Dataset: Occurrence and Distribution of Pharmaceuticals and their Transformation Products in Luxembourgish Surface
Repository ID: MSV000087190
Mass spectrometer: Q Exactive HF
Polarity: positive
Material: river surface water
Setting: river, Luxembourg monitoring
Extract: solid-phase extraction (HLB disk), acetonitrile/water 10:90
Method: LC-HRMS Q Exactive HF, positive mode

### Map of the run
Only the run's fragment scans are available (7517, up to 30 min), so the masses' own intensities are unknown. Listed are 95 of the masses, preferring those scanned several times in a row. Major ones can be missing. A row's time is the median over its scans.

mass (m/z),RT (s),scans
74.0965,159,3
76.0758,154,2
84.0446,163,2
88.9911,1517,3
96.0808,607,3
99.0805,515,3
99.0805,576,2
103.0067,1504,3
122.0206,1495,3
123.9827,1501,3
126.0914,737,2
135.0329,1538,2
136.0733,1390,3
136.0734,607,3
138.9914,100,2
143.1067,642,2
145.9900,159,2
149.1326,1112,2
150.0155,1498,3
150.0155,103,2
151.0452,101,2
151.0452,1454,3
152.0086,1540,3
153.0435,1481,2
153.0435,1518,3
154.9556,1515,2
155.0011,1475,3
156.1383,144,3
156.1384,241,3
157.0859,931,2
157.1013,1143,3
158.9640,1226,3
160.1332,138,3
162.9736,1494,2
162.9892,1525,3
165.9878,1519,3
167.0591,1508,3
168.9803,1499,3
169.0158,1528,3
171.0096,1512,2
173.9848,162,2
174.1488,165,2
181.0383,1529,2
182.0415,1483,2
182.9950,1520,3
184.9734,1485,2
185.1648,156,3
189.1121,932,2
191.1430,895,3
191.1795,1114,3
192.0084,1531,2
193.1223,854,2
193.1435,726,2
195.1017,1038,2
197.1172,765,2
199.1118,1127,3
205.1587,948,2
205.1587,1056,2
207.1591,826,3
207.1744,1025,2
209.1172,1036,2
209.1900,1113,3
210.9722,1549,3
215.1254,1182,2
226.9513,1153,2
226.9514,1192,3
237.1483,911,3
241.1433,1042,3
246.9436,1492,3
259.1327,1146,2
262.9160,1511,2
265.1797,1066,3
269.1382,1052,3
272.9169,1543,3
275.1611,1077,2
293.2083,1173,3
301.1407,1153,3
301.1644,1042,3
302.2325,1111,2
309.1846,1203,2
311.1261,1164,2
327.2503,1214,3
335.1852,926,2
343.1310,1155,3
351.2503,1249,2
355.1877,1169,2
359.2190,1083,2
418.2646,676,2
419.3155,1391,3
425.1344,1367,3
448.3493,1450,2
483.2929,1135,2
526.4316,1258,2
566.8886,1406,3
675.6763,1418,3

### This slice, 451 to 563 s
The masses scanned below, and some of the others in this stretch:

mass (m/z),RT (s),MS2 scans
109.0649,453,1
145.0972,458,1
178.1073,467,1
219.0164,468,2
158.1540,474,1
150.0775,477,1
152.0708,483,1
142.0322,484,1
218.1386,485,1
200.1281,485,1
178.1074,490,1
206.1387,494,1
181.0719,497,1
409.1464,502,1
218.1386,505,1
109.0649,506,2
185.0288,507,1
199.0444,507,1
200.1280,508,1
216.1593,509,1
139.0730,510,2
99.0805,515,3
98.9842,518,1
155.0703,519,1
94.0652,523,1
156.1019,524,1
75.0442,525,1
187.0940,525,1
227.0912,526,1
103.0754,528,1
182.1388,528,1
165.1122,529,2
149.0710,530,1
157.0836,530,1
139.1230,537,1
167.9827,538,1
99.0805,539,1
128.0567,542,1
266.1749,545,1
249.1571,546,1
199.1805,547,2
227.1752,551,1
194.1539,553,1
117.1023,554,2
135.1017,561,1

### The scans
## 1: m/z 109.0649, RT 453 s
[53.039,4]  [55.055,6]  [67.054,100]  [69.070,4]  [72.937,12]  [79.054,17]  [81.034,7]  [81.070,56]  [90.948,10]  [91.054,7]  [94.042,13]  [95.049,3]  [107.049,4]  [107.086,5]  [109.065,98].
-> Composition C7H9O+; not identified further. (p = 1.00).
Assigned peaks: 53.039 C4H5+ (C3H4O lost); 55.055 C4H7+ (C3H2O lost); 67.054 C5H7+ (C2H2O lost); 79.054 C6H7+ (CH2O lost); 81.034 C5H5O+ (C2H4 lost); 81.070 C6H9+ (CO lost); 91.054 C7H7+ (H2O lost); 94.042 C6H6O+•; 109.065 precursor

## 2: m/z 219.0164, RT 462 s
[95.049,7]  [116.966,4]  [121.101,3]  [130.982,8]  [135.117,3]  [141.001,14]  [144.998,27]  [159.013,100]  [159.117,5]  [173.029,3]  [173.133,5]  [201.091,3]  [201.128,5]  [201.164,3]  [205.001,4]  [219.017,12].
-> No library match. No confident formula.

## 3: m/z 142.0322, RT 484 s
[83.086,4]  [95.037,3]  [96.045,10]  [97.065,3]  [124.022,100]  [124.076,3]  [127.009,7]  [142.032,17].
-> Composition C6H8NOS+; not identified further. (p = 1.00).
Assigned peaks: 96.045 C5H6NO+ (CH2S lost); 124.022 C6H6NS+ (H2O lost); 142.032 precursor

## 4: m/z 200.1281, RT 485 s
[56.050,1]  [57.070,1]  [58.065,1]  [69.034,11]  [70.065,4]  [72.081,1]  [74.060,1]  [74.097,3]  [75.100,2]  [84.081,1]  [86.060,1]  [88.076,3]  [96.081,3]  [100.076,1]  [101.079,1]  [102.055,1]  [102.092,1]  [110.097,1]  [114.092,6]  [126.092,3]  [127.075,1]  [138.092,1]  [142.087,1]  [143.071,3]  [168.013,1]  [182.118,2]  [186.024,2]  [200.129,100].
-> Composition C10H18NO3+; not identified further. (p = 0.99).
Assigned peaks: 56.050 C3H6N+; 57.070 C4H9+; 58.065 C3H8N+; 69.034 C4H5O+; 70.065 C4H8N+; 72.081 C4H10N+; 74.060 C3H8NO+; 74.097 C4H12N+; 84.081 C5H10N+; 86.060 C4H8NO+; 88.076 C4H10NO+; 96.081 C6H10N+; 100.076 C5H10NO+; 102.055 C4H8NO2+ (C6H10O lost); 102.092 C5H12NO+ (C5H6O2 lost); 110.097 C7H12N+ (C3H6O3 lost); 114.092 C6H12NO+ (C4H6O2 lost); 126.092 C7H12NO+ (C3H6O2 lost); 127.075 C7H11O2+ (C3H7NO lost); 138.092 C8H12NO+ (C2H6O2 lost); 142.087 C7H12NO2+ (C3H6O lost); 143.071 C7H11O3+ (C3H7N lost); 182.118 C10H16NO2+ (H2O lost); 200.129 precursor

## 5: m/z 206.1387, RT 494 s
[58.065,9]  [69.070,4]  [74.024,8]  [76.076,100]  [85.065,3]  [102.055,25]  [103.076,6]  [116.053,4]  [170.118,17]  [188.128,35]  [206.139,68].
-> C9H19NO4, seen as [M+H]+. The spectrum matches Dexpanthenol, CC(C)(CO)C(O)C(=O)NCCCO (MSI level 2).
Assigned peaks: 58.065 C3H8N+; 69.070 C5H9+; 74.024 C2H4NO2+; 76.076 C3H10NO+; 85.065 C5H9O+; 102.055 C4H8NO2+ (*C(=O)NCCCO); 103.076 C5H11O2+ (*C(O)C(C)(C)CO); 170.118 C9H16NO2+ (2 H2O lost); 188.128 C9H18NO3+ (H2O lost); 206.139 precursor

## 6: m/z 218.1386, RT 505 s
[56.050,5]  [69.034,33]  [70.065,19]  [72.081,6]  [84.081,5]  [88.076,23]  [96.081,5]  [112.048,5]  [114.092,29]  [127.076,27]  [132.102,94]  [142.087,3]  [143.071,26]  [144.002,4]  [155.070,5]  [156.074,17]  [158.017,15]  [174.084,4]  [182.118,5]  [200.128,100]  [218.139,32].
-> Composition C10H20NO4+; not identified further. (p = 1.00).
Assigned peaks: 56.050 C3H6N+; 69.034 C4H5O+; 70.065 C4H8N+; 72.081 C4H10N+; 84.081 C5H10N+; 88.076 C4H10NO+; 96.081 C6H10N+; 114.092 C6H12NO+; 127.076 C7H11O2+ (C3H9NO2 lost); 132.102 C6H14NO2+ (C4H6O2 lost); 143.071 C7H11O3+ (C3H9NO lost); 155.070 C8H11O3+; 182.118 C10H16NO2+ (2 H2O lost); 200.128 C10H18NO3+ (H2O lost); 218.139 precursor

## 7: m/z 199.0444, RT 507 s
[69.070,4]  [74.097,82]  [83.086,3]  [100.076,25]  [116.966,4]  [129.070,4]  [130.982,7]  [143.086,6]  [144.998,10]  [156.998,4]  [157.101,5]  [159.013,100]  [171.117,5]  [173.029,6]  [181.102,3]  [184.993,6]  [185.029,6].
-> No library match. No confident formula.

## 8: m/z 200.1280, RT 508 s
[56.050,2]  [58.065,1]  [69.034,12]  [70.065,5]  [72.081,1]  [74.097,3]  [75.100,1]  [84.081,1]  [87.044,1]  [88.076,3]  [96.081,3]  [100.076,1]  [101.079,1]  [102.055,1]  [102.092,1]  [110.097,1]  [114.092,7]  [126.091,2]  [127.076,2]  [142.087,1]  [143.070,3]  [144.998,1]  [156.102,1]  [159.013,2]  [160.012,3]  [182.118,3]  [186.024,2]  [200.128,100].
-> Composition C10H18NO3+; not identified further. (p = 0.99).
Assigned peaks: 56.050 C3H6N+; 58.065 C3H8N+; 69.034 C4H5O+; 70.065 C4H8N+; 72.081 C4H10N+; 74.097 C4H12N+; 84.081 C5H10N+; 87.044 C4H7O2+; 88.076 C4H10NO+; 96.081 C6H10N+; 100.076 C5H10NO+; 102.055 C4H8NO2+ (C6H10O lost); 102.092 C5H12NO+ (C5H6O2 lost); 110.097 C7H12N+ (C3H6O3 lost); 114.092 C6H12NO+ (C4H6O2 lost); 126.091 C7H12NO+ (C3H6O2 lost); 127.076 C7H11O2+ (C3H7NO lost); 142.087 C7H12NO2+ (C3H6O lost); 143.070 C7H11O3+ (C3H7N lost); 156.102 C8H14NO2+ (C2H4O lost); 182.118 C10H16NO2+ (H2O lost); 200.128 precursor

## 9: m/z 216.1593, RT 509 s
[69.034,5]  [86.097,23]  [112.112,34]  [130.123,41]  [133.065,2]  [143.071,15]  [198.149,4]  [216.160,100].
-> C11H22NO3+; most likely C11H21NO3 as [M+H]+. No structure assigned. (p = 0.99).
Assigned peaks: 69.034 C4H5O+; 86.097 C5H12N+; 112.112 C7H14N+; 130.123 C7H16NO+ (C4H6O2 lost); 143.071 C7H11O3+ (C4H11N lost); 198.149 C11H20NO2+ (H2O lost); 216.160 precursor
Chance of each structure for C11H21NO3 [M+H]+: [3-(butylamino)-2-hydroxypropyl] 2-methylprop-2-enoate, C=C(C)C(=O)OCC(O)CNCCCC, p=14%; [3-(diethylamino)-2-hydroxypropyl] 2-methylprop-2-enoate, C=C(C)C(=O)OCC(O)CN(CC)CC, p=4%; not listed, p=82%

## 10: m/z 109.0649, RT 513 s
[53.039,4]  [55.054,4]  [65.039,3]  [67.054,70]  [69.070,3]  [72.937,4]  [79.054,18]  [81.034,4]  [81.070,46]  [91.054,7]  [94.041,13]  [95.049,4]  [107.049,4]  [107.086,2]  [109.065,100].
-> C7H9O+; most likely C7H8O as [M+H]+. No structure assigned. (p = 0.99).
Assigned peaks: 53.039 C4H5+ (C3H4O lost); 55.054 C4H7+ (C3H2O lost); 67.054 C5H7+ (C2H2O lost); 79.054 C6H7+ (CH2O lost); 81.034 C5H5O+ (C2H4 lost); 81.070 C6H9+ (CO lost); 91.054 C7H7+ (H2O lost); 94.041 C6H6O+•; 95.049 C6H7O+ (CH2 lost); 109.065 precursor

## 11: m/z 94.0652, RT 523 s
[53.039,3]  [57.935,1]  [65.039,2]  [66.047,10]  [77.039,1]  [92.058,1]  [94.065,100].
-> Composition C6H8N+; not identified further. (p = 1.00). Class: Benzene and substituted derivatives.
Assigned peaks: 53.039 C4H5+ (C2H3N lost); 65.039 C5H5+ (CH3N lost); 77.039 C6H5+ (NH3 lost); 94.065 precursor

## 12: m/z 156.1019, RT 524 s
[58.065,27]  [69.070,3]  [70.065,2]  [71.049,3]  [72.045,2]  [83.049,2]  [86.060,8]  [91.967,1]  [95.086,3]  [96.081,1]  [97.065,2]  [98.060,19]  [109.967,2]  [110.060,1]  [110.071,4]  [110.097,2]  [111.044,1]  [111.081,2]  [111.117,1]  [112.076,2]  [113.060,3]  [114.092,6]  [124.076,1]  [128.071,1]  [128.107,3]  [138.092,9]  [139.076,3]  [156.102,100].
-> Composition C8H14NO2+; not identified further. (p = 0.99).
Assigned peaks: 58.065 C3H8N+ (C5H6O2 lost); 69.070 C5H9+ (C3H5NO2 lost); 70.065 C4H8N+ (C4H6O2 lost); 71.049 C4H7O+ (C4H7NO lost); 72.045 C3H6NO+ (C5H8O lost); 83.049 C5H7O+ (C3H7NO lost); 86.060 C4H8NO+ (C4H6O lost); 95.086 C7H11+ (CH3NO2 lost); 96.081 C6H10N+ (C2H4O2 lost); 97.065 C6H9O+ (C2H5NO lost); 98.060 C5H8NO+ (C3H6O lost); 110.060 C6H8NO+ (C2H6O lost); 110.097 C7H12N+ (CH2O2 lost); 111.044 C6H7O2+ (C2H7N lost); 111.081 C7H11O+ (CH3NO lost); 112.076 C6H10NO+ (C2H4O lost); 113.060 C6H9O2+ (C2H5N lost); 114.092 C6H12NO+ (C2H2O lost); 124.076 C7H10NO+ (CH4O lost); 128.071 C6H10NO2+ (C2H4 lost); 128.107 C7H14NO+ (CO lost); 138.092 C8H12NO+ (H2O lost); 139.076 C8H11O2+ (NH3 lost); 156.102 precursor

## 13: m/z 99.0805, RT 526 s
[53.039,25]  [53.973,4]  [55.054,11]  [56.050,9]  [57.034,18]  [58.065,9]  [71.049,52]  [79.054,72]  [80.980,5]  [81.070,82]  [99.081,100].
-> C6H11O+; most likely C6H10O as [M+H]+. No structure assigned. (p = 0.99).
Assigned peaks: 53.039 C4H5+ (C2H6O lost); 55.054 C4H7+ (C2H4O lost); 57.034 C3H5O+ (C3H6 lost); 71.049 C4H7O+ (C2H4 lost); 81.070 C6H9+ (H2O lost); 99.081 precursor
Chance of each structure for C6H10O [M+H]+: Methylpentynol, C#CC(C)(O)CC, p=17%; Cyclohexanone, O=C1CCCCC1, p=6%; 1-cyclobutylethanone, CC(=O)C1CCC1, p=5%; not listed, p=72%

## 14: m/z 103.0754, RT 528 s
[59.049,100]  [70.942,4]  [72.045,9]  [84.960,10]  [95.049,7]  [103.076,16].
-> Composition C5H11O2+; not identified further. (p = 1.00).
Assigned peaks: 59.049 C3H7O+ (C2H4O lost); 103.076 precursor
Chance of each structure: 2-(2-Methoxyethoxy)ethanol, COCCOCCO as [M+H-H2O]+, p=6%; 2,4-Dimethyl-1,3-dioxolane, CC1COC(C)O1 as [M+H]+, p=5%; not listed, p=89%

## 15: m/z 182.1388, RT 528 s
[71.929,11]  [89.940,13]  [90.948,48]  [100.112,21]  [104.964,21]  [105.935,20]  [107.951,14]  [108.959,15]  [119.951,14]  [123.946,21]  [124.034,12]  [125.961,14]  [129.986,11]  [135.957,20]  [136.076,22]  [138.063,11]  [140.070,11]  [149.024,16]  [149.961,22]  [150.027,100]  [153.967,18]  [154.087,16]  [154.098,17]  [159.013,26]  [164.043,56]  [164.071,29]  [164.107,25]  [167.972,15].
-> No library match. No confident formula.

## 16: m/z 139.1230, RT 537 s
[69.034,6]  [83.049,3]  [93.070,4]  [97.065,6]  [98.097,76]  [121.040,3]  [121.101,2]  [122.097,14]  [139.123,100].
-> Composition C8H15N2+; not identified further. (p = 1.00).
Assigned peaks: 93.070 C7H9+ (CH6N2 lost); 98.097 C6H12N+ (C2H3N lost); 122.097 C8H12N+ (NH3 lost); 139.123 precursor

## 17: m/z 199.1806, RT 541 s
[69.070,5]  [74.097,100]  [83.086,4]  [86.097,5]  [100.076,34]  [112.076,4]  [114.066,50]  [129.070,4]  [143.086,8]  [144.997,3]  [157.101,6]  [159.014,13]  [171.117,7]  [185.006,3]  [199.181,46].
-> C11H23N2O+; most likely C11H22N2O as [M+H]+. No structure assigned. (p = 0.94).
Assigned peaks: 69.070 C5H9+; 74.097 C4H12N+; 83.086 C6H11+; 86.097 C5H12N+; 100.076 C5H10NO+ (C6H13N lost); 112.076 C6H10NO+ (C5H13N lost); 199.181 precursor
Chance of each structure for C11H22N2O [M+H]+: 3-cyclohexyl-1,1-diethylurea, CCN(CC)C(=O)NC1CCCCC1, p=27%; not listed, p=73%

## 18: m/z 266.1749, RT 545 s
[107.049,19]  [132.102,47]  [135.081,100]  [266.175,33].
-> Composition C15H24NO3+; not identified further. (p = 1.00).
Assigned peaks: 107.049 C7H7O+; 132.102 C6H14NO2+; 135.081 C9H11O+; 266.175 precursor

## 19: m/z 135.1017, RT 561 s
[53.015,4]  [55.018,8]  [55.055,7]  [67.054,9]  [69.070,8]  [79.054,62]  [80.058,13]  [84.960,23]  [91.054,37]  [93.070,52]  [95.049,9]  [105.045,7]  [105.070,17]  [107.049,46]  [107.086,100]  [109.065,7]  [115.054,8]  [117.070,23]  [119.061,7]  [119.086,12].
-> Ion formula probably C6H15O3+.

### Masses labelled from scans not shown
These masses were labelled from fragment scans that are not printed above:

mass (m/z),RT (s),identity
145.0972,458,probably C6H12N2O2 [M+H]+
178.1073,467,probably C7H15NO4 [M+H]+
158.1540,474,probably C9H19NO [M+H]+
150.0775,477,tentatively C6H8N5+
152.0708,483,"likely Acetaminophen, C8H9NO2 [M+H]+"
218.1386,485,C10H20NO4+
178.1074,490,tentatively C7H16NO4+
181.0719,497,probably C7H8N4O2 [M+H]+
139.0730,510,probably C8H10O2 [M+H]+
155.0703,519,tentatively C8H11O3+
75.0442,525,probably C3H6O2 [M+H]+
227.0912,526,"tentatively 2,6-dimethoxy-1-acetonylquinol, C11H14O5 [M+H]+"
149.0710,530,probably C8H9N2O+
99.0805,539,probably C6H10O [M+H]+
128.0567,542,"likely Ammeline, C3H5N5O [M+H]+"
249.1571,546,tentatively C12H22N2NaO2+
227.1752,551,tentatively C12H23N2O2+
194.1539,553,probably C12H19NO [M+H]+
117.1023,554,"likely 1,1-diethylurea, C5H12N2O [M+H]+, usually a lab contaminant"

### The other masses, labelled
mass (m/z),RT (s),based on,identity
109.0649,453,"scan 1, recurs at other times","C7H9O+ (perhaps background, or a peak's tail)"
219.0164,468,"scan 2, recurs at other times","unassigned (perhaps background, or a peak's tail)"
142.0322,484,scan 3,C6H8NOS+
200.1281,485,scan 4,C10H18NO3+
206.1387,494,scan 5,"putatively Dexpanthenol, C9H19NO4 [M+H]+"
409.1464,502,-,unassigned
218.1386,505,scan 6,C10H20NO4+
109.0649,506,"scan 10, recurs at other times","probably C7H8O [M+H]+ (perhaps background, or a peak's tail)"
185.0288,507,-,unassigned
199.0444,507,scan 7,unassigned
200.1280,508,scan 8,C10H18NO3+
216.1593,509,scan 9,probably C11H21NO3 [M+H]+
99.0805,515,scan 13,probably C6H10O [M+H]+
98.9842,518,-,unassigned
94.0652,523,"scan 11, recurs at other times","C6H8N+ (perhaps background, or a peak's tail)"
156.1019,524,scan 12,C8H14NO2+
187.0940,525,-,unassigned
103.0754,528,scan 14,C5H11O2+
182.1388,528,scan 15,unassigned
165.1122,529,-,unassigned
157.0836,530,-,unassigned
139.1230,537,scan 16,C8H15N2+
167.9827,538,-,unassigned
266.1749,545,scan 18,C15H24NO3+
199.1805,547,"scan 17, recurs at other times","probably C11H22N2O [M+H]+ (perhaps background, or a peak's tail)"
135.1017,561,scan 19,tentatively C6H15O3+